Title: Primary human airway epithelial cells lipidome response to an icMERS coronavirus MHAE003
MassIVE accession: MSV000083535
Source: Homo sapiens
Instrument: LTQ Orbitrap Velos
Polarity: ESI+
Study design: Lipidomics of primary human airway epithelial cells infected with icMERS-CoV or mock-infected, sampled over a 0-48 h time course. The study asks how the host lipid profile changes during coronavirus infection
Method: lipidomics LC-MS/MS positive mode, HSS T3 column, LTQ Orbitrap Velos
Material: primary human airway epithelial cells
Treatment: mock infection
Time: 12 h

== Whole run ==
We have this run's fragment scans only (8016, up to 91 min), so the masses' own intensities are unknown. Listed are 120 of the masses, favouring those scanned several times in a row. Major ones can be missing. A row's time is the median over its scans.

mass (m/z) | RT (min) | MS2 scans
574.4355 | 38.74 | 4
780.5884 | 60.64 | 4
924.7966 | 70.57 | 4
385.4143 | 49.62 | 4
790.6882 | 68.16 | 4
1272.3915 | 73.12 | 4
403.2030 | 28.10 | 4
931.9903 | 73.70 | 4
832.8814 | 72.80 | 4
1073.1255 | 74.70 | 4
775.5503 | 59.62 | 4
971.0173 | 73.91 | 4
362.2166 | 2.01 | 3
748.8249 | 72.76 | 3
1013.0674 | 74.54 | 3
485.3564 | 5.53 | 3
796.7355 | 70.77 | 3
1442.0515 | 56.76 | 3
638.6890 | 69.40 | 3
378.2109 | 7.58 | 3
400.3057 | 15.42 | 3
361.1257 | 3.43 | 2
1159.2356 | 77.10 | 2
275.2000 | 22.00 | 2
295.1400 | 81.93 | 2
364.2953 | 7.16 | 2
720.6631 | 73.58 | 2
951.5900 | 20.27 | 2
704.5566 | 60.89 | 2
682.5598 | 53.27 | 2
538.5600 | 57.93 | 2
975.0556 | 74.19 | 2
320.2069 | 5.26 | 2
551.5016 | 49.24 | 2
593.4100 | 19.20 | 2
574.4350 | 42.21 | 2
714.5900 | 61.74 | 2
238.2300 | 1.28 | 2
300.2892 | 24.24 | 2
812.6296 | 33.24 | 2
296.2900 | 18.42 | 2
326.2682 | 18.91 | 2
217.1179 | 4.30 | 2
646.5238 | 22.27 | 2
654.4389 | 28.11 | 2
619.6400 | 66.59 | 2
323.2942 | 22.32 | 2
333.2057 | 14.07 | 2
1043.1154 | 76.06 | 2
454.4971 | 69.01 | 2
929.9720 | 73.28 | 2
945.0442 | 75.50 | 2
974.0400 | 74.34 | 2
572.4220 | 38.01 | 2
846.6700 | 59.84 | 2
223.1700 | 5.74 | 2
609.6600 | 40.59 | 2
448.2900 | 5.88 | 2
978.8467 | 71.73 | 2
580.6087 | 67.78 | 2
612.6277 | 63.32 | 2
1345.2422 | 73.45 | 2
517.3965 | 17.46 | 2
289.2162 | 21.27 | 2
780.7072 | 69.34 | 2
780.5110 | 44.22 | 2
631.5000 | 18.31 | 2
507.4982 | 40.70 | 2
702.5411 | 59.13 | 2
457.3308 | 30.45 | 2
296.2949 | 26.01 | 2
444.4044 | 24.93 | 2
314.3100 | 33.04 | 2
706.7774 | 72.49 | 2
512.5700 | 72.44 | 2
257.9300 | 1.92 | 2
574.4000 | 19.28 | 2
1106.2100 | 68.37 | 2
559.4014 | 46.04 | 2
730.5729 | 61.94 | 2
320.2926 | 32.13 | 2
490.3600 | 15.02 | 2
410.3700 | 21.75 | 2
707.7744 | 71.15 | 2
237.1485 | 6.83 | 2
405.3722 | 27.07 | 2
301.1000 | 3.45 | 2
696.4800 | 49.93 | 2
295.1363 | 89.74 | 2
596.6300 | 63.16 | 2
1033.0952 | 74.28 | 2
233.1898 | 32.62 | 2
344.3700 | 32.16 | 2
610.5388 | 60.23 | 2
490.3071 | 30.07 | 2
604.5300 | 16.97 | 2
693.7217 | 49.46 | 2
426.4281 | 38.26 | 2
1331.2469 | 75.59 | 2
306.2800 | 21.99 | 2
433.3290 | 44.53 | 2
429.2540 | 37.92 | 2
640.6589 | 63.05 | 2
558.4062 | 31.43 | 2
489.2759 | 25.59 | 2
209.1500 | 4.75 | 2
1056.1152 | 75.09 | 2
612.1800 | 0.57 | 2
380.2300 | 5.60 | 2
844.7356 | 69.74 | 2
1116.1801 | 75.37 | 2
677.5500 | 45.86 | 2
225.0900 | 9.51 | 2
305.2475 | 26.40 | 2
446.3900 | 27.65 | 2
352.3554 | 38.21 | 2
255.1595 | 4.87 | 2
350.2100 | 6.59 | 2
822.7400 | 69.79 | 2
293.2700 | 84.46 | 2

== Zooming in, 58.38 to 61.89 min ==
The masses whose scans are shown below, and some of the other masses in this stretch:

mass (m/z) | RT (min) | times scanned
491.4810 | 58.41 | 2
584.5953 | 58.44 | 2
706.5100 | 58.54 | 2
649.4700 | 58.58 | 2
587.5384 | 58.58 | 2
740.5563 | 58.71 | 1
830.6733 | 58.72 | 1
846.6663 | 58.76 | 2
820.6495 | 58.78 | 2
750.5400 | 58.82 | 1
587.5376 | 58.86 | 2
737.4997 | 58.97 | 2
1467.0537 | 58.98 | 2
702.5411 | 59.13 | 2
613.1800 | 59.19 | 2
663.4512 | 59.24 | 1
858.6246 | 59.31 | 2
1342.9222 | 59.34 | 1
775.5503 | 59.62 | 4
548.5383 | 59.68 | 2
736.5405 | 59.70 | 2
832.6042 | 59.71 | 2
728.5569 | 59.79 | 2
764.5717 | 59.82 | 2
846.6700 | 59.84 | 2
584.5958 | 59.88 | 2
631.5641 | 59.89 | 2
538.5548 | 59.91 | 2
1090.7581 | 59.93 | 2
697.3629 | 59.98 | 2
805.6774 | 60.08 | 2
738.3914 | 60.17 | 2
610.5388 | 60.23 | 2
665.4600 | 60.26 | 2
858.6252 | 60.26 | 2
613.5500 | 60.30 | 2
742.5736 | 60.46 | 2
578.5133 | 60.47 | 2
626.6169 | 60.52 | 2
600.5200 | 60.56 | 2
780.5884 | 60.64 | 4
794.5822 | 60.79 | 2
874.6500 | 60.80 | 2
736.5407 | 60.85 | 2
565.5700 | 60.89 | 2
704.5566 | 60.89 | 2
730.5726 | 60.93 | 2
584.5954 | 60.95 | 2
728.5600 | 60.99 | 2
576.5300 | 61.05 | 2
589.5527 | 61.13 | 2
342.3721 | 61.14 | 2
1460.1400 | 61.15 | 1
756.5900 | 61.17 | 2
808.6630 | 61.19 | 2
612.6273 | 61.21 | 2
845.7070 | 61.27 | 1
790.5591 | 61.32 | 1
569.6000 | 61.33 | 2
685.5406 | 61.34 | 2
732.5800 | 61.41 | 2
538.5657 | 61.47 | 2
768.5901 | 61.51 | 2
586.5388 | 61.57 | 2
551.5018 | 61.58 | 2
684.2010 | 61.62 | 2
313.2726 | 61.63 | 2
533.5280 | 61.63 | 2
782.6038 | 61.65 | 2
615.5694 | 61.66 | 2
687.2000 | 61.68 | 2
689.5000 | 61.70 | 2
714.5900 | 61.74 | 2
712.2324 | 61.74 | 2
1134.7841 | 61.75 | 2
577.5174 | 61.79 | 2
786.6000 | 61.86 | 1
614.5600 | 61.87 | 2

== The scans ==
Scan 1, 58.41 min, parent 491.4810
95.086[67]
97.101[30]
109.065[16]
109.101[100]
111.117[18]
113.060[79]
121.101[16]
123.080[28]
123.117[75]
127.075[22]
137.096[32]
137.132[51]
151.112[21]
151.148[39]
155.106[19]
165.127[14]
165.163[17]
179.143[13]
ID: Best ion formula, uncertain: C33H63O2+. (p = 0.79).
Assigned peaks: 179.143: C12H19O+; 165.163: C12H21+; 165.127: C11H17O+; 155.106: C9H15O2+; 151.148: C11H19+; 151.112: C10H15O+; 137.132: C10H17+; 137.096: C9H13O+; 127.075: C7H11O2+; 123.117: C9H15+; 123.080: C8H11O+; 121.101: C9H13+; 113.060: C6H9O2+; 111.117: C8H15+; 109.101: C8H13+; 109.065: C7H9O+; 97.101: C7H13+; 95.086: C7H11+

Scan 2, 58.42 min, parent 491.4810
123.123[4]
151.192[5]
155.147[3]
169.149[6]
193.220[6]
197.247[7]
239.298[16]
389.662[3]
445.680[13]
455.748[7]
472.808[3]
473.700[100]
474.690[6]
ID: Best ion formula, uncertain: C33H63O2+. This scan alone may not settle the call. Some main peaks are unassigned, so the spectrum may be mixed.

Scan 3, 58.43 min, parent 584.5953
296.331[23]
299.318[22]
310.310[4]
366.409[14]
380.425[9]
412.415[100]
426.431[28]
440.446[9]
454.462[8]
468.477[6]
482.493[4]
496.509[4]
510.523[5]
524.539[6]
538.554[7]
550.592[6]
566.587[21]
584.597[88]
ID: Precursor loses H2O to 566.587. Formula candidates: C37H78NO3+, score 0.89. Top candidate: [M+H]+ of C37H77NO3. Under C37H78NO3+: peaks explained: 566.587 C37H76NO2+, 538.554 C35H72NO2+, 524.539 C34H70NO2+, 510.523 C33H68NO2+, 496.509 C32H66NO2+, 482.493 C31H64NO2+, 468.477 C30H62NO2+, 454.462 C29H60NO2+, 440.446 C28H58NO2+, 426.431 C27H56NO2+, 412.415 C26H54NO2+, 380.425 C26H54N+, 366.409 C25H52N+, 310.310 C20H40NO+, 296.331 C20H42N+.

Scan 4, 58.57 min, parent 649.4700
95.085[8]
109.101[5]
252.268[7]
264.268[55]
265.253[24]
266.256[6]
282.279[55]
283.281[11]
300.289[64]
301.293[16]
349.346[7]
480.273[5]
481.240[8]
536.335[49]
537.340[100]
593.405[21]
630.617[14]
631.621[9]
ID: Fragments with one fitting formula: 109.101 C8H13+, 95.085 C7H11+.

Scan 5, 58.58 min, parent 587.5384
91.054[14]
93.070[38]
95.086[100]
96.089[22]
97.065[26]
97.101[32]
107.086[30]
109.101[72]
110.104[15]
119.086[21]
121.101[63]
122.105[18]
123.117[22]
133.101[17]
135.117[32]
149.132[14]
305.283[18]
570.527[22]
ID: Best ion formula, uncertain: C39H71O3+. (p = 0.71).
Assigned peaks: 305.283: C21H37O+; 149.132: C11H17+; 135.117: C10H15+; 133.101: C10H13+; 123.117: C9H15+; 121.101: C9H13+; 119.086: C9H11+; 109.101: C8H13+; 107.086: C8H11+; 97.101: C7H13+; 97.065: C6H9O+; 95.086: C7H11+; 93.070: C7H9+; 91.054: C7H7+

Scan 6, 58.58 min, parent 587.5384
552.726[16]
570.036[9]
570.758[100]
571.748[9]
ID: Best ion formula, uncertain: C39H71O3+. This scan alone may not settle the call. Some main peaks are unassigned, so the spectrum may be mixed.

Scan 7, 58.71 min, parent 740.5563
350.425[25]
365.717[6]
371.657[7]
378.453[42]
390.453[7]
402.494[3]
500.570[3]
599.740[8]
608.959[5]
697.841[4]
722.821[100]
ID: Best ion formula, uncertain: C42H79NO7P+. Some main peaks are unassigned, so the spectrum may be mixed.

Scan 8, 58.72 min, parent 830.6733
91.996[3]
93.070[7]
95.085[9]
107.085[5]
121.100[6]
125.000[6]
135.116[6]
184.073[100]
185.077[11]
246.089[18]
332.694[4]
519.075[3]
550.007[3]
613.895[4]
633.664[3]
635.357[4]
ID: Fragments with one fitting formula: 95.085 C7H11+, 93.070 C7H9+.

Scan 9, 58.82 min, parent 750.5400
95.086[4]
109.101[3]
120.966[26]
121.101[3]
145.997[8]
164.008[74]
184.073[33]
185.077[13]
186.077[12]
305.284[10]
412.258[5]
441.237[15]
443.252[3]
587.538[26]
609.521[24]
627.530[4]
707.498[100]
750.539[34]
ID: Best ion formula, uncertain: C41H78NNaO7P+. This scan alone may not settle the call. (p = 0.77).
Assigned peaks: 750.539: precursor; 707.498: C39H73NaO7P+ (loss of C2H5N); 609.521: C39H70NaO3+; 441.237: C21H39NaO6P+; 412.258: C20H40NNaO4P+; 305.284: C21H37O+; 186.077: C8H12NO4+; 164.008: C2H8NNaO4P+; 145.997: C2H6NNaO3P+

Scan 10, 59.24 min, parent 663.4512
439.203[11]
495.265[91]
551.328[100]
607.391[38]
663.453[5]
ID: [M+H]+ of C42H63O4P, probably Tris(2,4-di-tert-butylphenyl)phosphate, CC(C)(C)c1ccc(OP(=O)(Oc2ccc(C(C)(C)C)cc2C(C)(C)C)Oc2ccc(C(C)(C)C)cc2C(C)(C)C)c(C(C)(C)C)c1. (p = 0.80). Likely class: Organic phosphoric acids and derivatives.
Structure candidates for C42H63O4P [M+H]+, most likely first: Tris(2,4-di-tert-butylphenyl)phosphate, CC(C)(C)c1ccc(OP(=O)(Oc2ccc(C(C)(C)C)cc2C(C)(C)C)Oc2ccc(C(C)(C)C)cc2C(C)(C)C)c(C(C)(C)C)c1 (80%); tris(3,5-ditert-butylphenyl) phosphate, CC(C)(C)c1cc(OP(=O)(Oc2cc(C(C)(C)C)cc(C(C)(C)C)c2)Oc2cc(C(C)(C)C)cc(C(C)(C)C)c2)cc(C(C)(C)C)c1 (4%); other (16%)
Assigned peaks: 663.453: precursor; 607.391: C38H56O4P+ (loss of C4H8); 551.328: C34H48O4P+; 495.265: C30H40O4P+; 439.203: C26H32O4P+

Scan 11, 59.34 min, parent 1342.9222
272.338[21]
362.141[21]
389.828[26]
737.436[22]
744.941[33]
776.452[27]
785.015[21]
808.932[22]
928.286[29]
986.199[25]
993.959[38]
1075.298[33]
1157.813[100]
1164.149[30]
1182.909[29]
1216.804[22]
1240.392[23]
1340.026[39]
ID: Best ion formula, uncertain: C84H130NO8P2+. Another ion of the same compound would help confirm this. Some main peaks are unassigned, so the spectrum may be mixed.

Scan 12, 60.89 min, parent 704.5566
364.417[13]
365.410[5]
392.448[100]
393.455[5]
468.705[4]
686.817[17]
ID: The ion is C39H79NO7P+. This scan alone may not settle the call.

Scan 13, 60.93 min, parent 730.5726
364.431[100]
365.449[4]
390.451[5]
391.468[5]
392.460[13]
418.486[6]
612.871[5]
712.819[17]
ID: Best ion formula, uncertain: C41H81NO7P+. This scan alone may not settle the call. Some main peaks are unassigned, so the spectrum may be mixed.

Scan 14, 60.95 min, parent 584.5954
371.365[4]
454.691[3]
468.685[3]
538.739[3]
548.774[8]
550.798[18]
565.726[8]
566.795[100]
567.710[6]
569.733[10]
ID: Best ion formula, uncertain: C37H78NO3+. This scan alone may not settle the call.

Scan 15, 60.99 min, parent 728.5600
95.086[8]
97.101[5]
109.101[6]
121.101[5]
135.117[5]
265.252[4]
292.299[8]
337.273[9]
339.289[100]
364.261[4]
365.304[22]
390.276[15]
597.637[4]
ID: Best ion formula, uncertain: C41H79NO7P+. (p = 0.64).
Assigned peaks: 365.304: C23H41O3+; 339.289: C21H39O3+; 337.273: C21H37O3+; 292.299: C20H38N+; 135.117: C10H15+; 121.101: C9H13+; 109.101: C8H13+; 97.101: C7H13+; 95.086: C7H11+

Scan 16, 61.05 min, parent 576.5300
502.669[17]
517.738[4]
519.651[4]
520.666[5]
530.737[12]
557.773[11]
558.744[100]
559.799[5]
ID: The ion is C37H70NO3+. This scan alone may not settle the call.

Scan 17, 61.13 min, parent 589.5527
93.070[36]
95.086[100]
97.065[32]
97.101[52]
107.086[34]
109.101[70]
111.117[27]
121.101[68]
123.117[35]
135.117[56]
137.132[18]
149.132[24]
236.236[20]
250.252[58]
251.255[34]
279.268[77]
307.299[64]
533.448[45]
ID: Ion C39H73O3+, likely [M+H]+ of C39H72O3; structure open. (p = 0.87).
Assigned peaks: 307.299: C21H39O+; 279.268: C19H35O+; 149.132: C11H17+; 137.132: C10H17+; 135.117: C10H15+; 123.117: C9H15+; 121.101: C9H13+; 111.117: C8H15+; 109.101: C8H13+; 107.086: C8H11+; 97.101: C7H13+; 97.065: C6H9O+; 95.086: C7H11+; 93.070: C7H9+

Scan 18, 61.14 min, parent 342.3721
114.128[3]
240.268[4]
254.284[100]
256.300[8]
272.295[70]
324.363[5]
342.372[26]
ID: The ion is C22H48NO+. This scan alone may not settle the call. (p = 0.96).
Assigned peaks: 342.372: precursor; 324.363: C22H46N+ (loss of H2O); 272.295: C17H38NO+ (loss of C5H10); 256.300: C17H38N+ (loss of C5H10O); 254.284: C17H36N+ (loss of C5H12O); 240.268: C16H34N+

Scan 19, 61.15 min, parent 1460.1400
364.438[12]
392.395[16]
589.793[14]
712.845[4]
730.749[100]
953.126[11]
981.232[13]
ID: The ion is C82H161N2O14P2+. Another ion of the same compound would help confirm this. Some main peaks are unassigned, so the spectrum may be mixed.

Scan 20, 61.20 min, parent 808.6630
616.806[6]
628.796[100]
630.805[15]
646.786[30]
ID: The ion is C48H90NO8+. This scan alone may not settle the call. Some main peaks are unassigned, so the spectrum may be mixed.

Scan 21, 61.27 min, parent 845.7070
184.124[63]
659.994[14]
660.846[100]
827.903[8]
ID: Best ion formula, uncertain: C48H98N2O7P+. This scan alone may not settle the call. Some main peaks are unassigned, so the spectrum may be mixed.

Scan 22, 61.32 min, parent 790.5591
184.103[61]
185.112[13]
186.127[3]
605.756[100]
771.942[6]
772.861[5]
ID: Best ion formula, uncertain: C42H81NO10P+. This scan alone may not settle the call. Some main peaks are unassigned, so the spectrum may be mixed.

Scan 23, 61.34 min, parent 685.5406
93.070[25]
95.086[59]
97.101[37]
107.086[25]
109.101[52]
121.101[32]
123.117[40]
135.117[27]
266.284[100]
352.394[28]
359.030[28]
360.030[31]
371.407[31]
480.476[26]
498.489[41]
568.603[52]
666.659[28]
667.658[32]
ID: Fragments with one fitting formula: 135.117 C10H15+, 123.117 C9H15+, 121.101 C9H13+, 109.101 C8H13+, 107.086 C8H11+, 97.101 C7H13+, 95.086 C7H11+, 93.070 C7H9+.

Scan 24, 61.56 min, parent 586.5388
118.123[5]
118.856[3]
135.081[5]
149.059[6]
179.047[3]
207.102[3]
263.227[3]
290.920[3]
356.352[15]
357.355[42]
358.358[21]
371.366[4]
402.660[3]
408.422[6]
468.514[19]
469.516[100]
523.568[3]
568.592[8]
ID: Best ion formula, uncertain: C35H72NO5+.

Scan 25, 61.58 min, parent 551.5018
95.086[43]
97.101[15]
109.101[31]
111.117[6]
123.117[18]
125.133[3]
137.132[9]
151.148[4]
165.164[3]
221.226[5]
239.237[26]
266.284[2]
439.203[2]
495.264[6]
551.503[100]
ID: The ion is C35H67O4+. (p = 1.00).
Assigned peaks: 551.503: precursor; 239.237: C16H31O+; 221.226: C16H29+; 165.164: C12H21+; 151.148: C11H19+; 137.132: C10H17+; 125.133: C9H17+; 123.117: C9H15+; 111.117: C8H15+; 109.101: C8H13+; 97.101: C7H13+; 95.086: C7H11+

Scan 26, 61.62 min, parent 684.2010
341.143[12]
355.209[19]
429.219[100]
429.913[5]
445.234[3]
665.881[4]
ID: Likely siloxane background ion. This scan alone may not settle the call. (p = 0.93)

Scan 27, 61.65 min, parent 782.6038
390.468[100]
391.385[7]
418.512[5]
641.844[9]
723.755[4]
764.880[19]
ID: Best ion formula, uncertain: C45H85NO7P+. This scan alone may not settle the call. Some main peaks are unassigned, so the spectrum may be mixed.

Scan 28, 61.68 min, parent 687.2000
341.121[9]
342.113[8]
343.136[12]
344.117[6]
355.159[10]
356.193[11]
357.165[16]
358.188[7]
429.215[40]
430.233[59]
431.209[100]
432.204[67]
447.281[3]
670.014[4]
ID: Likely siloxane background ion. This scan alone may not settle the call. (p = 0.93)

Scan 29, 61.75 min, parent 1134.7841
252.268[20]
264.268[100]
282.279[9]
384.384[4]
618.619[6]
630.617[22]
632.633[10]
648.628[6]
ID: [M+H]+ of C60H111NO18; a weak lead is iGb3Cer d18:1/24:1, CCCCCCCCC=CCCCCCCCCCCCCCC(=O)NC(COC1OC(CO)C(OC2OC(CO)C(O)C(OC3OC(CO)C(O)C(O)C3O)C2O)C(O)C1O)C(O)C=CCCCCCCCCCCCCC or something close to it. (p = 0.53). Likely class: Sphingolipids.
Assigned peaks: 648.628: C42H82NO3+; 632.633: C42H82NO2+; 630.617: C42H80NO2+; 282.279: C18H36NO+; 264.268: C18H34N+; 252.268: C17H34N+

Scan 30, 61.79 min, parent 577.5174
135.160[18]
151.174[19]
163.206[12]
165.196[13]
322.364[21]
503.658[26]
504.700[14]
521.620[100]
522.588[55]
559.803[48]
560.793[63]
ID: The ion is C37H69O4+. This scan alone may not settle the call.

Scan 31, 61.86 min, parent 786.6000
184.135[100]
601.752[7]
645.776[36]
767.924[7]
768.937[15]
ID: Best ion formula, uncertain: C44H85NO8P+. This scan alone may not settle the call.

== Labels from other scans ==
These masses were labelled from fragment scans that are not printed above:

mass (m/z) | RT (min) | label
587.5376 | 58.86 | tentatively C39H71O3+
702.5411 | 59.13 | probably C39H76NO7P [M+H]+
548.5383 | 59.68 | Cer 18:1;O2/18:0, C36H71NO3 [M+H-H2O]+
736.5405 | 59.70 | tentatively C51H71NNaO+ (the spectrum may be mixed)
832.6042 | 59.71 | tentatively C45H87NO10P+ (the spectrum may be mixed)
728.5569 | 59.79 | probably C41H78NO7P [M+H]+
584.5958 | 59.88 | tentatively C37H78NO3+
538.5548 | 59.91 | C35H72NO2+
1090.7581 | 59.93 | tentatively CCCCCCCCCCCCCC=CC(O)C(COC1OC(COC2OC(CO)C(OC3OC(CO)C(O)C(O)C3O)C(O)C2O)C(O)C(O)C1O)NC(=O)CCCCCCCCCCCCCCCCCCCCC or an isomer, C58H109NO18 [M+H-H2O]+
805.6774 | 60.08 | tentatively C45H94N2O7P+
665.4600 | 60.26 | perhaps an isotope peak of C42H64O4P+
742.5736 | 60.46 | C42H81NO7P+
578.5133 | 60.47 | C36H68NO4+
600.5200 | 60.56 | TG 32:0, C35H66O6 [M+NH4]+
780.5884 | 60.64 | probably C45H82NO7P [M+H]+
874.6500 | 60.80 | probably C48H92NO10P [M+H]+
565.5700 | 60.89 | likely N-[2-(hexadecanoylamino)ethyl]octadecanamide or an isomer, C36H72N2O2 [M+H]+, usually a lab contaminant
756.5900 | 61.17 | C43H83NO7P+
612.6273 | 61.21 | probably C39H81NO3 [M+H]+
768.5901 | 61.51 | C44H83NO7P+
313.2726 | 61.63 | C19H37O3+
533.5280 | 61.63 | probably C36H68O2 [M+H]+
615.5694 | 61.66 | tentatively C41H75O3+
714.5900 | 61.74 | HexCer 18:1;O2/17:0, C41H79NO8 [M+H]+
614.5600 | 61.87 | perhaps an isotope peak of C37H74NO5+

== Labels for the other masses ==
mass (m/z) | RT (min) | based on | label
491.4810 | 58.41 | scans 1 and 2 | tentatively C33H63O2+
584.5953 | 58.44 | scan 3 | unknown
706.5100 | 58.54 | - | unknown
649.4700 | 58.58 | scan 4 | unknown
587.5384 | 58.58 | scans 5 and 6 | tentatively C39H71O3+
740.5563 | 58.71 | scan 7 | tentatively C42H79NO7P+ (the spectrum may be mixed)
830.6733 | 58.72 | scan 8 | unknown
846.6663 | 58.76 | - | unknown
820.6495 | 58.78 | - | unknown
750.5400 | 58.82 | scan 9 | tentatively C41H78NNaO7P+
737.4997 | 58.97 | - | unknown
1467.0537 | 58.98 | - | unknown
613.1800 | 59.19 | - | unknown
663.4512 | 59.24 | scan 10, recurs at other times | likely Tris(2,4-di-tert-butylphenyl)phosphate, C42H63O4P [M+H]+, usually a lab contaminant (perhaps background, or a peak's tail)
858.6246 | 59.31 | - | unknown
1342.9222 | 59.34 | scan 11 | tentatively C84H130NO8P2+ (the spectrum may be mixed)
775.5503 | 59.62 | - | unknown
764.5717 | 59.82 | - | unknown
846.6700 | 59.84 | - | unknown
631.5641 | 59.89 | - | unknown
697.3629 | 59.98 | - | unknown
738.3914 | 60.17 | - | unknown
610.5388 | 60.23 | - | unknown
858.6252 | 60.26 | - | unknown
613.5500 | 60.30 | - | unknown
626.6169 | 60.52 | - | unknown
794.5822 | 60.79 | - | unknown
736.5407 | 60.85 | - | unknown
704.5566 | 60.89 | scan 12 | probably C39H79NO7P+
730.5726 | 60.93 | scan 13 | tentatively C41H81NO7P+ (the spectrum may be mixed)
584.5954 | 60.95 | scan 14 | tentatively C37H78NO3+
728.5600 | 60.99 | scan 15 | tentatively C41H79NO7P+
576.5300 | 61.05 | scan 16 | probably C37H70NO3+
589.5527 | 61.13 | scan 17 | probably C39H72O3 [M+H]+
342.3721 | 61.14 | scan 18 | probably C22H48NO+
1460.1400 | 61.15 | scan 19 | probably C82H161N2O14P2+ (the spectrum may be mixed)
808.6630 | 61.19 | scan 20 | probably C48H90NO8+ (the spectrum may be mixed)
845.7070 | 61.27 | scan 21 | tentatively C48H98N2O7P+ (the spectrum may be mixed)
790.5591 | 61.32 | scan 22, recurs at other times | tentatively C42H81NO10P+ (the spectrum may be mixed) (perhaps background, or a peak's tail)
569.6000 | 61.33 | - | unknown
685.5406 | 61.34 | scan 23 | unknown
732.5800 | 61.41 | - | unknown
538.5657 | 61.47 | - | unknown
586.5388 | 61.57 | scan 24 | tentatively C35H72NO5+
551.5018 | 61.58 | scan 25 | C35H67O4+
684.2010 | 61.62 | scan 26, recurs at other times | probably a siloxane background ion (perhaps background, or a peak's tail)
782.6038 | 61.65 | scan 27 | tentatively C45H85NO7P+ (the spectrum may be mixed)
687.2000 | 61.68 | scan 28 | probably a siloxane background ion
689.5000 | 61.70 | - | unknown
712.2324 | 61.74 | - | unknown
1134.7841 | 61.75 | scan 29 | tentatively iGb3Cer d18:1/24:1 or an isomer, C60H111NO18 [M+H]+
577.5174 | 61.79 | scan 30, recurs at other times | probably C37H69O4+ (perhaps background, or a peak's tail)
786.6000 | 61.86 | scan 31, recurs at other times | tentatively C44H85NO8P+ (perhaps background, or a peak's tail)